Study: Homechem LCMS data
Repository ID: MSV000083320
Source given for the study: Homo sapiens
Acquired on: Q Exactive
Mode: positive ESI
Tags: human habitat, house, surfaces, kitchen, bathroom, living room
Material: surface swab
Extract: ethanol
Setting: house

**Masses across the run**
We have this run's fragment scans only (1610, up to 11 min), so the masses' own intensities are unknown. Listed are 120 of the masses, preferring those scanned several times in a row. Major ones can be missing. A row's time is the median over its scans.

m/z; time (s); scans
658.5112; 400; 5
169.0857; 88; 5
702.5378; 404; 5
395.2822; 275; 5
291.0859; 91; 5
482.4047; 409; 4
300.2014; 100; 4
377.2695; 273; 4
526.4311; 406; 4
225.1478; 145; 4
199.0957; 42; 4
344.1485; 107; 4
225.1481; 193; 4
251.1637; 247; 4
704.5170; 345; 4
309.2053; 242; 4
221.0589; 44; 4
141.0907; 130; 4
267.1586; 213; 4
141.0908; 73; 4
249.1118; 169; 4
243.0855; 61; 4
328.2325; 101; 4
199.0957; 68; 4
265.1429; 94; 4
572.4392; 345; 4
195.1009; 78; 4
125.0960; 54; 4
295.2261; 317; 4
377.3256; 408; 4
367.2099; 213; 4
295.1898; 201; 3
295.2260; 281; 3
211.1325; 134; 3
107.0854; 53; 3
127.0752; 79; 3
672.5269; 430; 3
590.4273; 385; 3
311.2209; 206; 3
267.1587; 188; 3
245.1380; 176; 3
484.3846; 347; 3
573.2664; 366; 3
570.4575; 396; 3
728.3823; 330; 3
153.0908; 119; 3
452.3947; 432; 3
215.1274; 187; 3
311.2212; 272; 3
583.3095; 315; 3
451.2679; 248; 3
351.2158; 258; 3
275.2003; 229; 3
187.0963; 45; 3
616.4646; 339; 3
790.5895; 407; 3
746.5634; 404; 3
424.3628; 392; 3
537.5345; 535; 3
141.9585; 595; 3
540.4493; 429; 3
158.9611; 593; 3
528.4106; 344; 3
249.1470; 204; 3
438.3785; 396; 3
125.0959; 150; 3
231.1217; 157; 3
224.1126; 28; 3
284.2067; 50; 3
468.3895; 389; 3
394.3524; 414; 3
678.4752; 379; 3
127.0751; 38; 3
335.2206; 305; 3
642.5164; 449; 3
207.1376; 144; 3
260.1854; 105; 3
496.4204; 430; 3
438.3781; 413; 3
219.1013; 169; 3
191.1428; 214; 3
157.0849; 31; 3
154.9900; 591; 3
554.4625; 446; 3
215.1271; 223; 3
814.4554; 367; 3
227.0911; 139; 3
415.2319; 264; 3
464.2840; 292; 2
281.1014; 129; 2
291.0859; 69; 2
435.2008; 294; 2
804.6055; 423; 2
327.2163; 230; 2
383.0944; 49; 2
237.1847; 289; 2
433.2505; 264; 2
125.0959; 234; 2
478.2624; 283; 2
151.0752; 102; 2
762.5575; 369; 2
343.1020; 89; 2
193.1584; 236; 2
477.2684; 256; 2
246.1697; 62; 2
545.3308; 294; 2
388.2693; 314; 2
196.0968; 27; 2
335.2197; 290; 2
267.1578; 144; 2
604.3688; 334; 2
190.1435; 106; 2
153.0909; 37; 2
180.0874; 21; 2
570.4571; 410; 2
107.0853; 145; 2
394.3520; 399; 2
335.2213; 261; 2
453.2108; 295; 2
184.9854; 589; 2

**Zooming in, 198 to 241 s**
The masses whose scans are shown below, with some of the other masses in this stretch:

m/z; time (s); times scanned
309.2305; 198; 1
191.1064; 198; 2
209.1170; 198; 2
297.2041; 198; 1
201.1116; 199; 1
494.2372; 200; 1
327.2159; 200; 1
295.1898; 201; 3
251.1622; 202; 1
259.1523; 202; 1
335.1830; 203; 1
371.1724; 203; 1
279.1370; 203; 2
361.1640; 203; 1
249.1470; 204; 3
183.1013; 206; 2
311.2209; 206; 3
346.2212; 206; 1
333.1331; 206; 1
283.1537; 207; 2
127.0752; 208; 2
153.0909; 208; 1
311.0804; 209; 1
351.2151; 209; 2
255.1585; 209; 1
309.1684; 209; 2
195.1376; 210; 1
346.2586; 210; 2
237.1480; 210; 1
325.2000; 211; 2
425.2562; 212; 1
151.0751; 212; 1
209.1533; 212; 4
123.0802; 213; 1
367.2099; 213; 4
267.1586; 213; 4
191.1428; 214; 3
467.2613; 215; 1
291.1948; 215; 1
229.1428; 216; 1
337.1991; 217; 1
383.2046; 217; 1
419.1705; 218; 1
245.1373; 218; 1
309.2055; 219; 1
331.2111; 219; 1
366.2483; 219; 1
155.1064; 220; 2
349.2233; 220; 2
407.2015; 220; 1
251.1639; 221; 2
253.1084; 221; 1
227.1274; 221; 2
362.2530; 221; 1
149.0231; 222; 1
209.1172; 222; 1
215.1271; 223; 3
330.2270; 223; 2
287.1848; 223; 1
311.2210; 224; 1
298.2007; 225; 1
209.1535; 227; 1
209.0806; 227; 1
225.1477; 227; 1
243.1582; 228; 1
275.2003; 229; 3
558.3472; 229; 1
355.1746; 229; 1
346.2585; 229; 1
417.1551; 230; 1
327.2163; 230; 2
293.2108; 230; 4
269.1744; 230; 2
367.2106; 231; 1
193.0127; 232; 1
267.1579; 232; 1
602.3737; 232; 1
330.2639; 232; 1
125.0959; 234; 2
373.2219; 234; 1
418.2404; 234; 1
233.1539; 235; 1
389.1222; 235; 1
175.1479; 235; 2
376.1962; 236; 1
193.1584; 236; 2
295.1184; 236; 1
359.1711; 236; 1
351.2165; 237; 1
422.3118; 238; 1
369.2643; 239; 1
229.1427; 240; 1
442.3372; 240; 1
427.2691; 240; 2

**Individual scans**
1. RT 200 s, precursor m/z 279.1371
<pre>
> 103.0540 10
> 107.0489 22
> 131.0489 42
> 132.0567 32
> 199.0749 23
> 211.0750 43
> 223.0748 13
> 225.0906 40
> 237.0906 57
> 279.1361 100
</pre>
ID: C19H19O2+; most likely C19H18O2 as [M+H]+. No structure assigned. Estimated probability 0.81.
Candidates, with the chance of each: 0.26 Oc1ccc2cc1Oc1ccc(cc1)CCC=CC=CC2 as [M+H]+; 0.04 Oc1ccc2cc1Oc1ccc(cc1)CCC=CC(O)CC2 as [M+H-H2O]+; 0.70 not listed
Assigned peaks: 279.1361: precursor; 237.0906: C16H13O2+ (C3H6 lost); 225.0906: C15H13O2+ (C4H6 lost); 223.0748: C15H11O2+ (C4H8 lost); 211.0750: C14H11O2+ (C5H8 lost); 199.0749: C13H11O2+ (C6H8 lost); 132.0567: C9H8O+•; 131.0489: C9H7O+; 107.0489: C7H7O+; 103.0540: C8H7+

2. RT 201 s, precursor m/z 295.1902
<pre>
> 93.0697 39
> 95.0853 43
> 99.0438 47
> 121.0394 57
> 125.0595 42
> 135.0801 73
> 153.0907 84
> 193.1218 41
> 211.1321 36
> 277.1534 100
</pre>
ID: C17H27O4+; most likely C17H26O4 as [M+H]+. No structure assigned. Estimated probability 0.82.
Assigned peaks: 211.1321: C12H19O3+ (C5H8O lost); 193.1218: C12H17O2+; 153.0907: C9H13O2+; 135.0801: C9H11O+; 125.0595: C7H9O2+; 99.0438: C5H7O2+; 95.0853: C7H11+; 93.0697: C7H9+

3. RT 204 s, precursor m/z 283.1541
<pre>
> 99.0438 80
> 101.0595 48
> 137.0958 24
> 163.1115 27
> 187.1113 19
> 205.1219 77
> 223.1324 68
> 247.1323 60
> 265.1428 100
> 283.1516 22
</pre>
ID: Composition C15H23O5+; not identified further. Estimated probability 1.00.
Assigned peaks: 283.1516: precursor; 265.1428: C15H21O4+ (H2O lost); 247.1323: C15H19O3+ (2 H2O lost); 223.1324: C13H19O3+ (C2H4O2 lost); 205.1219: C13H17O2+ (C2H6O3 lost); 187.1113: C13H15O+; 163.1115: C11H15O+; 137.0958: C9H13O+; 101.0595: C5H9O2+; 99.0438: C5H7O2+

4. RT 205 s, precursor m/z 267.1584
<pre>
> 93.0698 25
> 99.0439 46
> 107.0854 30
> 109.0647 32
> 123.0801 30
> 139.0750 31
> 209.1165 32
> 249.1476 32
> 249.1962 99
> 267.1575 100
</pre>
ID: Composition C15H23O4+; not identified further. Estimated probability 1.00.
Assigned peaks: 267.1575: precursor; 249.1476: C15H21O3+ (H2O lost); 209.1165: C12H17O3+ (C3H6O lost); 139.0750: C8H11O2+; 123.0801: C8H11O+; 109.0647: C7H9O+; 107.0854: C8H11+; 99.0439: C5H7O2+; 93.0698: C7H9+

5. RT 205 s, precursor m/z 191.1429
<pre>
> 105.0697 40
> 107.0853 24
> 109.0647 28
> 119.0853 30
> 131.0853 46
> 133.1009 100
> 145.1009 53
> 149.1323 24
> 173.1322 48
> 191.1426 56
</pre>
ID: Composition C13H19O+; not identified further. Estimated probability 1.00.
Assigned peaks: 191.1426: precursor; 173.1322: C13H17+ (H2O lost); 149.1323: C11H17+ (C2H2O lost); 145.1009: C11H13+ (C2H6O lost); 133.1009: C10H13+ (C3H6O lost); 131.0853: C10H11+ (C3H8O lost); 119.0853: C9H11+ (C4H8O lost); 109.0647: C7H9O+ (C6H10 lost); 107.0853: C8H11+ (C5H8O lost); 105.0697: C8H9+ (C5H10O lost)

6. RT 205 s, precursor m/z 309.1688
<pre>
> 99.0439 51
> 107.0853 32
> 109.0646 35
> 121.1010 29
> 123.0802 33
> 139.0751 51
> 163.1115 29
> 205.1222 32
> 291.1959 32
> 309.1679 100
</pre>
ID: Composition C17H25O5+; not identified further. Possibly formed in the source. Estimated probability 0.91.
Assigned peaks: 309.1679: precursor; 205.1222: C13H17O2+; 163.1115: C11H15O+; 139.0751: C8H11O2+; 123.0802: C8H11O+; 121.1010: C9H13+; 109.0646: C7H9O+; 107.0853: C8H11+; 99.0439: C5H7O2+

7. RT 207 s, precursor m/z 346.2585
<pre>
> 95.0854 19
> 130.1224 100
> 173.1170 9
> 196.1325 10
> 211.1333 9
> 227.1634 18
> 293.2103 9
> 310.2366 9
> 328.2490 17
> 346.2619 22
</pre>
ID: C18H36NO5+; most likely C18H35NO5 as [M+H]+. No structure assigned. Estimated probability 0.77.
Assigned peaks: 346.2619: precursor; 310.2366: C18H32NO3+ (2 H2O lost); 293.2103: C18H29O3+ (2 H2O + NH3 lost); 227.1634: C13H23O3+; 173.1170: C9H17O3+; 130.1224: C7H16NO+; 95.0854: C7H11+

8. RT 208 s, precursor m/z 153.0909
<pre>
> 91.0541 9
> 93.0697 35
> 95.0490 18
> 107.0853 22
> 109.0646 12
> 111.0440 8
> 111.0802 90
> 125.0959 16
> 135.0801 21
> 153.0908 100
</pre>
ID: Composition C9H13O2+; not identified further. Estimated probability 1.00.
Assigned peaks: 153.0908: precursor; 135.0801: C9H11O+ (H2O lost); 125.0959: C8H13O+ (CO lost); 111.0802: C7H11O+ (C2H2O lost); 111.0440: C6H7O2+ (C3H6 lost); 109.0646: C7H9O+ (C2H4O lost); 107.0853: C8H11+ (CH2O2 lost); 95.0490: C6H7O+ (C3H6O lost); 93.0697: C7H9+ (C2H4O2 lost); 91.0541: C7H7+ (C2H6O2 lost)

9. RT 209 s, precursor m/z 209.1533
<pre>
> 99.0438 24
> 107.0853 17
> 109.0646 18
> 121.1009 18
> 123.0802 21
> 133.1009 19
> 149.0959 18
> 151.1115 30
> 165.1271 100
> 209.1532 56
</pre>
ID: Composition C13H21O2+; not identified further. Estimated probability 1.00.
Assigned peaks: 209.1532: precursor; 165.1271: C11H17O+ (C2H4O lost); 151.1115: C10H15O+ (C3H6O lost); 149.0959: C10H13O+ (C3H8O lost); 133.1009: C10H13+ (C3H8O2 lost); 123.0802: C8H11O+ (C5H10O lost); 121.1009: C9H13+ (C4H8O2 lost); 109.0646: C7H9O+; 107.0853: C8H11+; 99.0438: C5H7O2+

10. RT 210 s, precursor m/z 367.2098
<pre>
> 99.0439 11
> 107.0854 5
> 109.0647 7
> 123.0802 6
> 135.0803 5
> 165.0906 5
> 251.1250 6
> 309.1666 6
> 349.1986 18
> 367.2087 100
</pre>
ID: Best ion formula, uncertain: C18H32NaO6+. Estimated probability 0.77.
Assigned peaks: 367.2087: precursor; 349.1986: C18H30NaO5+ (H2O lost); 309.1666: C15H26NaO5+ (C3H6O lost); 251.1250: C12H20NaO4+; 165.0906: C10H13O2+; 135.0803: C9H11O+; 123.0802: C8H11O+; 109.0647: C7H9O+; 107.0854: C8H11+; 99.0439: C5H7O2+

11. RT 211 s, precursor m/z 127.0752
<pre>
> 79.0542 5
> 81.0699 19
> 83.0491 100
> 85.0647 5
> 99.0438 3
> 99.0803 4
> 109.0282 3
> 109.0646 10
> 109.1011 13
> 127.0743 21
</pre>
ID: Composition C7H11O2+; not identified further. Estimated probability 1.00.
Assigned peaks: 127.0743: precursor; 109.0646: C7H9O+ (H2O lost); 99.0803: C6H11O+ (CO lost); 85.0647: C5H9O+ (C2H2O lost); 83.0491: C5H7O+ (C2H4O lost); 81.0699: C6H9+ (CH2O2 lost); 79.0542: C6H7+ (CH4O2 lost)

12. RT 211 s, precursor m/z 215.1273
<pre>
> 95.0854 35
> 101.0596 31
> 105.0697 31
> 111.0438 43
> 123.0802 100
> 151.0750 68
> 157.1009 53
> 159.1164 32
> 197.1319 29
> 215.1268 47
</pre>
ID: C11H19O4+; most likely C11H18O4 as [M+H]+. No structure assigned. Estimated probability 0.91.
Assigned peaks: 215.1268: precursor; 151.0750: C9H11O2+; 123.0802: C8H11O+ (C3H8O3 lost); 111.0438: C6H7O2+; 105.0697: C8H9+; 101.0596: C5H9O2+; 95.0854: C7H11+

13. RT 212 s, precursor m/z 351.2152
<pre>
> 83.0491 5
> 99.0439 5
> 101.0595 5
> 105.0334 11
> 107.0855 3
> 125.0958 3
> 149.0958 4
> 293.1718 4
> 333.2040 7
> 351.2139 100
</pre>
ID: Precursor loses H2O to 333.2040. Small ions: 149.0958 C10H13O+, 125.0958 C8H13O+, 107.0855 C8H11+, 101.0595 C5H9O2+, 99.0439 C5H7O2+, 83.0491 C5H7O+.

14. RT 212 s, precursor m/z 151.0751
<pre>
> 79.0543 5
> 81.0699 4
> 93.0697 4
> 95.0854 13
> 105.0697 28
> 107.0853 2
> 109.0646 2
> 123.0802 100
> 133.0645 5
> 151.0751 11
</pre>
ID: Composition C9H11O2+; not identified further. Estimated probability 1.00.
Assigned peaks: 151.0751: precursor; 133.0645: C9H9O+ (H2O lost); 123.0802: C8H11O+ (CO lost); 105.0697: C8H9+ (CH2O2 lost); 95.0854: C7H11+ (C2O2 lost); 93.0697: C7H9+ (C2H2O2 lost); 79.0543: C6H7+ (C3H4O2 lost)

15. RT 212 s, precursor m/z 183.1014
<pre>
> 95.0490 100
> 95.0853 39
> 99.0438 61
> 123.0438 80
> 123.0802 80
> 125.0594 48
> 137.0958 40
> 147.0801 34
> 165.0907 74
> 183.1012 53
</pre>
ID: Composition C10H15O3+; not identified further. Estimated probability 1.00.
Assigned peaks: 183.1012: precursor; 165.0907: C10H13O2+ (H2O lost); 147.0801: C10H11O+ (2 H2O lost); 137.0958: C9H13O+ (CH2O2 lost); 125.0594: C7H9O2+ (C3H6O lost); 123.0802: C8H11O+ (C2H4O2 lost); 123.0438: C7H7O2+ (C3H8O lost); 99.0438: C5H7O2+ (C5H8O lost); 95.0853: C7H11+ (C3H4O3 lost); 95.0490: C6H7O+ (C4H8O2 lost)

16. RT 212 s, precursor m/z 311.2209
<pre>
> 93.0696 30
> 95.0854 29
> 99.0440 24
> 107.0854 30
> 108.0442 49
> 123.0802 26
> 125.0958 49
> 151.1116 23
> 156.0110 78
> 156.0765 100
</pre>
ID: Composition C18H31O4+; not identified further. This scan alone may not settle the call. Estimated probability 0.96.
Assigned peaks: 151.1116: C10H15O+; 125.0958: C8H13O+; 123.0802: C8H11O+; 107.0854: C8H11+; 99.0440: C5H7O2+; 95.0854: C7H11+; 93.0696: C7H9+

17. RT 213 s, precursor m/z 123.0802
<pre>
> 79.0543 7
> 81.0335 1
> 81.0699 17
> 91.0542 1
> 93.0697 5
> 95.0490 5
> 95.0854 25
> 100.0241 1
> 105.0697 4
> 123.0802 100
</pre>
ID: Composition C8H11O+; not identified further. Estimated probability 1.00.
Assigned peaks: 123.0802: precursor; 105.0697: C8H9+ (H2O lost); 95.0854: C7H11+ (CO lost); 95.0490: C6H7O+ (C2H4 lost); 93.0697: C7H9+ (CH2O lost); 81.0699: C6H9+ (C2H2O lost); 81.0335: C5H5O+ (C3H6 lost); 79.0543: C6H7+ (C2H4O lost)

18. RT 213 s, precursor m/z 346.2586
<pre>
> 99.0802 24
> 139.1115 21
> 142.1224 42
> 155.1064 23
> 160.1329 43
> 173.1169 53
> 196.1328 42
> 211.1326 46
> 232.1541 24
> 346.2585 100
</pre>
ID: C18H36NO5+; most likely C18H35NO5 as [M+H]+. No structure assigned. Estimated probability 0.89.
Assigned peaks: 346.2585: precursor; 232.1541: C11H22NO4+; 173.1169: C9H17O3+; 160.1329: C8H18NO2+; 155.1064: C9H15O2+; 142.1224: C8H16NO+; 139.1115: C9H15O+; 99.0802: C6H11O+

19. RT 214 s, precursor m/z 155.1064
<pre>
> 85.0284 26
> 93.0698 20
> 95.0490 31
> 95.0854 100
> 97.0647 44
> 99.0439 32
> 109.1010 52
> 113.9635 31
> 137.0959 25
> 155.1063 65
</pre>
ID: Composition C9H15O2+; not identified further. Estimated probability 1.00.
Assigned peaks: 155.1063: precursor; 137.0959: C9H13O+ (H2O lost); 109.1010: C8H13+ (CH2O2 lost); 99.0439: C5H7O2+ (C4H8 lost); 97.0647: C6H9O+ (C3H6O lost); 95.0854: C7H11+ (C2H4O2 lost); 95.0490: C6H7O+ (C3H8O lost); 93.0698: C7H9+ (C2H6O2 lost); 85.0284: C4H5O2+ (C5H10 lost)

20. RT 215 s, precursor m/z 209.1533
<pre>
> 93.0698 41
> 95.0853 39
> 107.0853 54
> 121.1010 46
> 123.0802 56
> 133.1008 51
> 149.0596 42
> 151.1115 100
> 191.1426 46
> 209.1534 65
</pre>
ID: Composition C13H21O2+; not identified further. Estimated probability 1.00.
Assigned peaks: 209.1534: precursor; 191.1426: C13H19O+ (H2O lost); 151.1115: C10H15O+ (C3H6O lost); 133.1008: C10H13+ (C3H8O2 lost); 123.0802: C8H11O+ (C5H10O lost); 121.1010: C9H13+ (C4H8O2 lost); 107.0853: C8H11+; 95.0853: C7H11+; 93.0698: C7H9+

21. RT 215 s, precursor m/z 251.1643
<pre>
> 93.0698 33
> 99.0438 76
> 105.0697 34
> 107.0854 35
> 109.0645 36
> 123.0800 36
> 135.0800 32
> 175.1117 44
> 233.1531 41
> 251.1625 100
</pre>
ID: Composition C15H23O3+; not identified further. Estimated probability 1.00.
Assigned peaks: 251.1625: precursor; 233.1531: C15H21O2+ (H2O lost); 175.1117: C12H15O+ (C3H8O2 lost); 135.0800: C9H11O+; 123.0800: C8H11O+; 109.0645: C7H9O+; 107.0854: C8H11+; 105.0697: C8H9+; 99.0438: C5H7O2+; 93.0698: C7H9+

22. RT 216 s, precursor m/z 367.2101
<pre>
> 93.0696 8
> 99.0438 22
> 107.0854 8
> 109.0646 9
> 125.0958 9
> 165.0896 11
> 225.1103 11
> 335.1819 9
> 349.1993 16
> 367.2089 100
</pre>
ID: Best ion formula, uncertain: C20H31O6+. This scan alone may not settle the call. Estimated probability 0.85.
Assigned peaks: 367.2089: precursor; 349.1993: C20H29O5+ (H2O lost); 125.0958: C8H13O+; 109.0646: C7H9O+; 107.0854: C8H11+; 99.0438: C5H7O2+; 93.0696: C7H9+

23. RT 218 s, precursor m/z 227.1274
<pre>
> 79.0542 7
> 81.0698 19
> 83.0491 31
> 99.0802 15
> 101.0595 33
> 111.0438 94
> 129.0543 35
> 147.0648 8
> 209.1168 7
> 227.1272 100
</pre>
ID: Composition C12H19O4+; not identified further. Estimated probability 0.99.
Assigned peaks: 227.1272: precursor; 209.1168: C12H17O3+ (H2O lost); 147.0648: C6H11O4+ (C6H8 lost); 129.0543: C6H9O3+ (C6H10O lost); 111.0438: C6H7O2+; 101.0595: C5H9O2+; 99.0802: C6H11O+; 83.0491: C5H7O+; 81.0698: C6H9+; 79.0542: C6H7+

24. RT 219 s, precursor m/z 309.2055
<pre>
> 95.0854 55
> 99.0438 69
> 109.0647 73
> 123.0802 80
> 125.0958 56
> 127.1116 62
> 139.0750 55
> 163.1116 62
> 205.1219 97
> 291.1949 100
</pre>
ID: Composition C18H29O4+; not identified further. Estimated probability 0.99.
Assigned peaks: 291.1949: C18H27O3+ (H2O lost); 205.1219: C13H17O2+; 163.1116: C11H15O+; 139.0750: C8H11O2+; 127.1116: C8H15O+; 125.0958: C8H13O+; 123.0802: C8H11O+; 109.0647: C7H9O+; 99.0438: C5H7O2+; 95.0854: C7H11+

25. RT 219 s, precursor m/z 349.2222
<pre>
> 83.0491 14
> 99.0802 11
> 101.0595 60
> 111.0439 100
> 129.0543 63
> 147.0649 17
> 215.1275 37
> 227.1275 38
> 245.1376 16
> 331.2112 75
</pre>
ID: Best ion formula, uncertain: C17H33O7+. This ion alone may not settle the call. Estimated probability 0.70.
Assigned peaks: 331.2112: C17H31O6+ (H2O lost); 245.1376: C12H21O5+; 215.1275: C11H19O4+; 147.0649: C6H11O4+; 129.0543: C6H9O3+; 111.0439: C6H7O2+; 101.0595: C5H9O2+; 99.0802: C6H11O+; 83.0491: C5H7O+

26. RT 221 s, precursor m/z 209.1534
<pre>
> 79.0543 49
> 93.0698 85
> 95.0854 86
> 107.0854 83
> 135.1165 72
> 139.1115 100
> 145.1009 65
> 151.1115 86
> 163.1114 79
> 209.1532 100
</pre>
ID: Composition C13H21O2+; not identified further. Estimated probability 1.00.
Assigned peaks: 209.1532: precursor; 163.1114: C11H15O+ (C2H6O lost); 151.1115: C10H15O+ (C3H6O lost); 145.1009: C11H13+; 139.1115: C9H15O+ (C4H6O lost); 135.1165: C10H15+ (C3H6O2 lost); 107.0854: C8H11+; 95.0854: C7H11+; 93.0698: C7H9+; 79.0543: C6H7+

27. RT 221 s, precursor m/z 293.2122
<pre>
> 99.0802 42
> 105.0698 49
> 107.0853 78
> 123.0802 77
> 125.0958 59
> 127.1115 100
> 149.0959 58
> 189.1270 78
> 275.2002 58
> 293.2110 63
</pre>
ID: Composition C18H29O3+; not identified further. Estimated probability 1.00.
Assigned peaks: 293.2110: precursor; 275.2002: C18H27O2+ (H2O lost); 189.1270: C13H17O+; 149.0959: C10H13O+; 127.1115: C8H15O+; 125.0958: C8H13O+; 123.0802: C8H11O+; 107.0853: C8H11+; 105.0698: C8H9+; 99.0802: C6H11O+

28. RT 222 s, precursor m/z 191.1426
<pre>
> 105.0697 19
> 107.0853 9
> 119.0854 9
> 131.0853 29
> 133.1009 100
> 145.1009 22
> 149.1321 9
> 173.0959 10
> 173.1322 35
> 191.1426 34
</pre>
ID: Composition C13H19O+; not identified further. Estimated probability 1.00.
Assigned peaks: 191.1426: precursor; 173.1322: C13H17+ (H2O lost); 149.1321: C11H17+ (C2H2O lost); 145.1009: C11H13+ (C2H6O lost); 133.1009: C10H13+ (C3H6O lost); 131.0853: C10H11+ (C3H8O lost); 119.0854: C9H11+ (C4H8O lost); 107.0853: C8H11+ (C5H8O lost); 105.0697: C8H9+ (C5H10O lost)

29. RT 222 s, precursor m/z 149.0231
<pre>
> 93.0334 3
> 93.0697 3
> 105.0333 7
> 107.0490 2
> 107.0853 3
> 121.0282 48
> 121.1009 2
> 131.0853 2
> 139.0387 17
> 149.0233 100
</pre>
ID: Composition C8H5O3+; not identified further. This scan alone may not settle the call. Estimated probability 0.98.
Assigned peaks: 149.0233: precursor; 121.0282: C7H5O2+ (CO lost); 105.0333: C7H5O+ (CO2 lost); 93.0334: C6H5O+ (C2O2 lost)

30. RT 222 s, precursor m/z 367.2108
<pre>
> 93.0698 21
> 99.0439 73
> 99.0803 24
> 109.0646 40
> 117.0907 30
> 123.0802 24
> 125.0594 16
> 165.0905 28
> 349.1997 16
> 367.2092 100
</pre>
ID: Composition C20H31O6+; not identified further. This scan alone may not settle the call. Estimated probability 0.91.
Assigned peaks: 367.2092: precursor; 349.1997: C20H29O5+ (H2O lost); 165.0905: C10H13O2+; 125.0594: C7H9O2+; 123.0802: C8H11O+; 117.0907: C6H13O2+; 109.0646: C7H9O+; 99.0803: C6H11O+; 99.0439: C5H7O2+; 93.0698: C7H9+

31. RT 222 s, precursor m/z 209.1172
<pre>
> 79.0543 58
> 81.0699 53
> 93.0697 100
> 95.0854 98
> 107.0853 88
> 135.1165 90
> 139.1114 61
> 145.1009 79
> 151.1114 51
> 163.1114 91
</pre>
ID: Composition C12H17O3+; not identified further. Estimated probability 1.00.
Assigned peaks: 163.1114: C11H15O+ (CH2O2 lost); 151.1114: C10H15O+ (C2H2O2 lost); 145.1009: C11H13+ (CH2O2 + H2O lost); 139.1114: C9H15O+ (C3H2O2 lost); 135.1165: C10H15+ (C2H2O3 lost); 107.0853: C8H11+; 95.0854: C7H11+; 93.0697: C7H9+; 81.0699: C6H9+; 79.0543: C6H7+

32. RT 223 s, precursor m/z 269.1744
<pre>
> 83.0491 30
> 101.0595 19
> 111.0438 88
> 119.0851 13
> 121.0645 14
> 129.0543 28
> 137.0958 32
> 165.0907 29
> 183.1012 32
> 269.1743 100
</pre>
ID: Composition C15H25O4+; not identified further. Estimated probability 1.00.
Assigned peaks: 269.1743: precursor; 183.1012: C10H15O3+ (C5H10O lost); 165.0907: C10H13O2+; 137.0958: C9H13O+; 129.0543: C6H9O3+; 121.0645: C8H9O+; 119.0851: C9H11+; 111.0438: C6H7O2+; 101.0595: C5H9O2+; 83.0491: C5H7O+

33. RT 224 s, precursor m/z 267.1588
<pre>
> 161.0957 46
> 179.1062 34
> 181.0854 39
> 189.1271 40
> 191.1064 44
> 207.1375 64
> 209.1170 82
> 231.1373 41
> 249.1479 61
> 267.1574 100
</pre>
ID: Composition C15H23O4+; not identified further. Estimated probability 1.00.
Assigned peaks: 267.1574: precursor; 249.1479: C15H21O3+ (H2O lost); 231.1373: C15H19O2+ (2 H2O lost); 209.1170: C12H17O3+ (C3H6O lost); 207.1375: C13H19O2+ (C2H4O2 lost); 191.1064: C12H15O2+ (C3H8O2 lost); 189.1271: C13H17O+ (C2H6O3 lost); 181.0854: C10H13O3+ (C5H10O lost); 179.1062: C11H15O2+ (C4H8O2 lost); 161.0957: C11H13O+

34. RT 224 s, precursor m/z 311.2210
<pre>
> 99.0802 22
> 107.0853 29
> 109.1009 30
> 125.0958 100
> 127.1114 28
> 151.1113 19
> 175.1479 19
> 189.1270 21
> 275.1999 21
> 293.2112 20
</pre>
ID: Composition C18H31O4+; not identified further. Estimated probability 1.00.
Assigned peaks: 293.2112: C18H29O3+ (H2O lost); 275.1999: C18H27O2+ (2 H2O lost); 175.1479: C13H19+; 151.1113: C10H15O+; 127.1114: C8H15O+; 125.0958: C8H13O+; 109.1009: C8H13+; 107.0853: C8H11+; 99.0802: C6H11O+

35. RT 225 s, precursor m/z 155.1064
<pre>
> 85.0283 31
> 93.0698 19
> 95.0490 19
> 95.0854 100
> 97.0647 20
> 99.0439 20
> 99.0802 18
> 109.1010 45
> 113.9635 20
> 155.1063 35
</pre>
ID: Composition C9H15O2+; not identified further. Estimated probability 1.00.
Assigned peaks: 155.1063: precursor; 109.1010: C8H13+ (CH2O2 lost); 99.0802: C6H11O+ (C3H4O lost); 99.0439: C5H7O2+ (C4H8 lost); 97.0647: C6H9O+ (C3H6O lost); 95.0854: C7H11+ (C2H4O2 lost); 95.0490: C6H7O+ (C3H8O lost); 93.0698: C7H9+ (C2H6O2 lost); 85.0283: C4H5O2+ (C5H10 lost)

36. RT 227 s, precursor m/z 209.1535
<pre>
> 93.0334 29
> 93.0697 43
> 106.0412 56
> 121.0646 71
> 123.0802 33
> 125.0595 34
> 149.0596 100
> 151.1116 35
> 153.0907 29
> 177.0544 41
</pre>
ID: C13H21O2+; most likely C13H20O2 as [M+H]+. No structure assigned. Estimated probability 0.82.
Candidates for C13H20O2 [M+H]+, with the chance of each: 0.10 CC(=O)C=CC12OC1(C)CCCC2(C)C; 0.06 hydroxy-beta-ionone, CC(=O)C=CC1=C(C)CC(O)CC1(C)C; 0.84 not listed
Assigned peaks: 153.0907: C9H13O2+ (C4H8 lost); 151.1116: C10H15O+ (C3H6O lost); 125.0595: C7H9O2+ (C6H12 lost); 123.0802: C8H11O+ (C5H10O lost); 121.0646: C8H9O+ (C5H12O lost); 106.0412: C7H6O+•; 93.0697: C7H9+; 93.0334: C6H5O+

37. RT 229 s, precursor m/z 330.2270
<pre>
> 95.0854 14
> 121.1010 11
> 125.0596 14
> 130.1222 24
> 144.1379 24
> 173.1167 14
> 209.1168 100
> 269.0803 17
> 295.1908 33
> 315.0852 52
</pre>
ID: Best ion formula, uncertain: C17H32NO5+.

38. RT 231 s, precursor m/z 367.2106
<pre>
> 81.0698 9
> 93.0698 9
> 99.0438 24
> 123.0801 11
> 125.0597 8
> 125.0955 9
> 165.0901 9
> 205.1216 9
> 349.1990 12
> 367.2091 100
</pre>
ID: C20H31O6+; most likely C20H30O6 as [M+H]+. No structure assigned. Estimated probability 0.81.
Assigned peaks: 367.2091: precursor; 205.1216: C13H17O2+; 165.0901: C10H13O2+; 125.0955: C8H13O+; 125.0597: C7H9O2+; 123.0801: C8H11O+; 99.0438: C5H7O2+; 93.0698: C7H9+; 81.0698: C6H9+

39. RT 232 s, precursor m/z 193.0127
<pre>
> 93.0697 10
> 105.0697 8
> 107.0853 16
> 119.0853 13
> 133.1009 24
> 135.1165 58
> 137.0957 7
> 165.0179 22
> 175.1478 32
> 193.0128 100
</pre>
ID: Best ion formula, uncertain: C9H5O5+.

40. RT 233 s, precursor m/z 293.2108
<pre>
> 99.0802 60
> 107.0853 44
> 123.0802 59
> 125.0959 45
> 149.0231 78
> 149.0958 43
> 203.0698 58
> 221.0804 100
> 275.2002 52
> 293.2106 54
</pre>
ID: Composition C18H29O3+; not identified further. Estimated probability 1.00.
Assigned peaks: 293.2106: precursor; 275.2002: C18H27O2+ (H2O lost); 149.0958: C10H13O+; 125.0959: C8H13O+; 123.0802: C8H11O+; 107.0853: C8H11+; 99.0802: C6H11O+

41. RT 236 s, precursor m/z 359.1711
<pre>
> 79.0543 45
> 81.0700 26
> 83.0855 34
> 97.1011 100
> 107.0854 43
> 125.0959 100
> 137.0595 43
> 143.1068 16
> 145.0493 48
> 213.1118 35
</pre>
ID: Small ions: 145.0493 C6H9O4+, 143.1068 C8H15O2+, 137.0595 C8H9O2+, 125.0959 C8H13O+, 107.0854 C8H11+, 97.1011 C7H13+, 83.0855 C6H11+, 81.0700 C6H9+, 79.0543 C6H7+.

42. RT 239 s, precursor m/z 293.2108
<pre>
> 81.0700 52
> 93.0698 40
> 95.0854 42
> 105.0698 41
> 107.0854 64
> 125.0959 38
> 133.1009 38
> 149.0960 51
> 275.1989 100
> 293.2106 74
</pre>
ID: Composition C18H29O3+; not identified further. Estimated probability 1.00.
Assigned peaks: 293.2106: precursor; 149.0960: C10H13O+; 133.1009: C10H13+; 125.0959: C8H13O+; 107.0854: C8H11+; 105.0698: C8H9+; 95.0854: C7H11+; 93.0698: C7H9+; 81.0700: C6H9+

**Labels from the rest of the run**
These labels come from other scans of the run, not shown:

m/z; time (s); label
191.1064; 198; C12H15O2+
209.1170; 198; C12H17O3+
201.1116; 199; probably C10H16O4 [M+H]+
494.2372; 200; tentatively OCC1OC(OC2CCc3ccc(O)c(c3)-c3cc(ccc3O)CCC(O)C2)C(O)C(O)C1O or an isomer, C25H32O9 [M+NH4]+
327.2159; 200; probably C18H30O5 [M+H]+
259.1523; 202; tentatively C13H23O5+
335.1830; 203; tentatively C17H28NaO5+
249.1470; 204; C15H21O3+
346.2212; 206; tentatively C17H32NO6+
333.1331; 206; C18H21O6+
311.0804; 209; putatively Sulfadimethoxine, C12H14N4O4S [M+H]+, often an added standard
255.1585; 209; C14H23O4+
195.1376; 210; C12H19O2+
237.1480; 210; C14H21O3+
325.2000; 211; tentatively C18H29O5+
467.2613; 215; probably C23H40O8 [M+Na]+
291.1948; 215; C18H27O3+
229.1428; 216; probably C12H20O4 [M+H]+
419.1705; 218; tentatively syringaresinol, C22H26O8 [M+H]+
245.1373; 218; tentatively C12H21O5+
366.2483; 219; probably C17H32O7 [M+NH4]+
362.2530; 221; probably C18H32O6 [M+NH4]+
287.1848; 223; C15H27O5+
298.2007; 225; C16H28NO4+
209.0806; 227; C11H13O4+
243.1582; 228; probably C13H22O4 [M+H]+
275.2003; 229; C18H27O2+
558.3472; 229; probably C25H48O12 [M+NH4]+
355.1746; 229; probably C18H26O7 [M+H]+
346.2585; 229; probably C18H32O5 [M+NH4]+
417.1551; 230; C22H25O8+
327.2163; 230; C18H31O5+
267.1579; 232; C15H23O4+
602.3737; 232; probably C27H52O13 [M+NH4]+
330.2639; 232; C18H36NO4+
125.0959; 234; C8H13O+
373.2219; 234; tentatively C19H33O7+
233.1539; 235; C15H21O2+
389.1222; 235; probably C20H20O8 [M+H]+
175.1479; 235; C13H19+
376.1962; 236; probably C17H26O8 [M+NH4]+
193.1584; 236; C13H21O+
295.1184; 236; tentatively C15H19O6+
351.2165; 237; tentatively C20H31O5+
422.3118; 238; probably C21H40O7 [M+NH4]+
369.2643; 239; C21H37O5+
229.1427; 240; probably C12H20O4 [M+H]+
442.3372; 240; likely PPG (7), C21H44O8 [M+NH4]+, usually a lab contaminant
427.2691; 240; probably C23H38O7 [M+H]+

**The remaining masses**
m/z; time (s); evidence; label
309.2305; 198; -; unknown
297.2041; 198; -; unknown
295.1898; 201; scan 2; probably C17H26O4 [M+H]+
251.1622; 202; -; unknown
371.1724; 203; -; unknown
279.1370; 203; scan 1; probably C19H18O2 [M+H]+
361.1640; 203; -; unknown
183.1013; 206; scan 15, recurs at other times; C10H15O3+ (perhaps background, or a peak's tail)
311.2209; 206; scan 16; probably C18H31O4+
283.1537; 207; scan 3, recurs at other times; C15H23O5+ (perhaps background, or a peak's tail)
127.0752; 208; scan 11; C7H11O2+
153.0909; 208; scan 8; C9H13O2+
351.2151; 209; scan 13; unknown
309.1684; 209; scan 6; probably C17H25O5+
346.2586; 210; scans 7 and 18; probably C18H35NO5 [M+H]+
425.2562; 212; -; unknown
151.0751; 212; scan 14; C9H11O2+
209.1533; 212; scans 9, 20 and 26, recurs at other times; C13H21O2+ (perhaps background, or a peak's tail)
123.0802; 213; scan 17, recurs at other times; C8H11O+ (perhaps background, or a peak's tail)
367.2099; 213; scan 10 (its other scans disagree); tentatively C18H32NaO6+
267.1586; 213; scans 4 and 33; C15H23O4+
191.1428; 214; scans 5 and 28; C13H19O+
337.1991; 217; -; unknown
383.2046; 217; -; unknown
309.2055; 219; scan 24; C18H29O4+
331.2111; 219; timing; probably [M+H-H2O]+ of the molecule that gives 366.2483 (C17H32O7)
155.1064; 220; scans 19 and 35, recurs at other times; C9H15O2+ (perhaps background, or a peak's tail)
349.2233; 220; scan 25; tentatively C17H33O7+
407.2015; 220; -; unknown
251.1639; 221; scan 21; C15H23O3+
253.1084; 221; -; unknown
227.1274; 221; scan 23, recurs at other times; C12H19O4+ (perhaps background, or a peak's tail)
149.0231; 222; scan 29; probably C8H5O3+
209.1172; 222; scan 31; C12H17O3+
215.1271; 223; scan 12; probably C11H18O4 [M+H]+
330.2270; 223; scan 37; tentatively C17H32NO5+
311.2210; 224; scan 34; C18H31O4+
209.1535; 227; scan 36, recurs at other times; probably C13H20O2 [M+H]+ (perhaps background, or a peak's tail)
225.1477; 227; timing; probably [M+H-H2O]+ of the molecule that gives 243.1582 (C13H22O4)
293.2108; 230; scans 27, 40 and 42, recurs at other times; C18H29O3+ (perhaps background, or a peak's tail)
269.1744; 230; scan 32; C15H25O4+
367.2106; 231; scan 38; probably C20H30O6 [M+H]+
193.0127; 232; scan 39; tentatively C9H5O5+
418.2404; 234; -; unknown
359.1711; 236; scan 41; unknown

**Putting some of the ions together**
- At 219 s, 2 masses probably come from one molecule, C17H32O7: 366.2483 [M+NH4]+ and 331.2111 [M+H-H2O]+.
- At 228 s, 2 masses probably come from one molecule, C13H22O4: 243.1582 [M+H]+ and 225.1477 [M+H-H2O]+.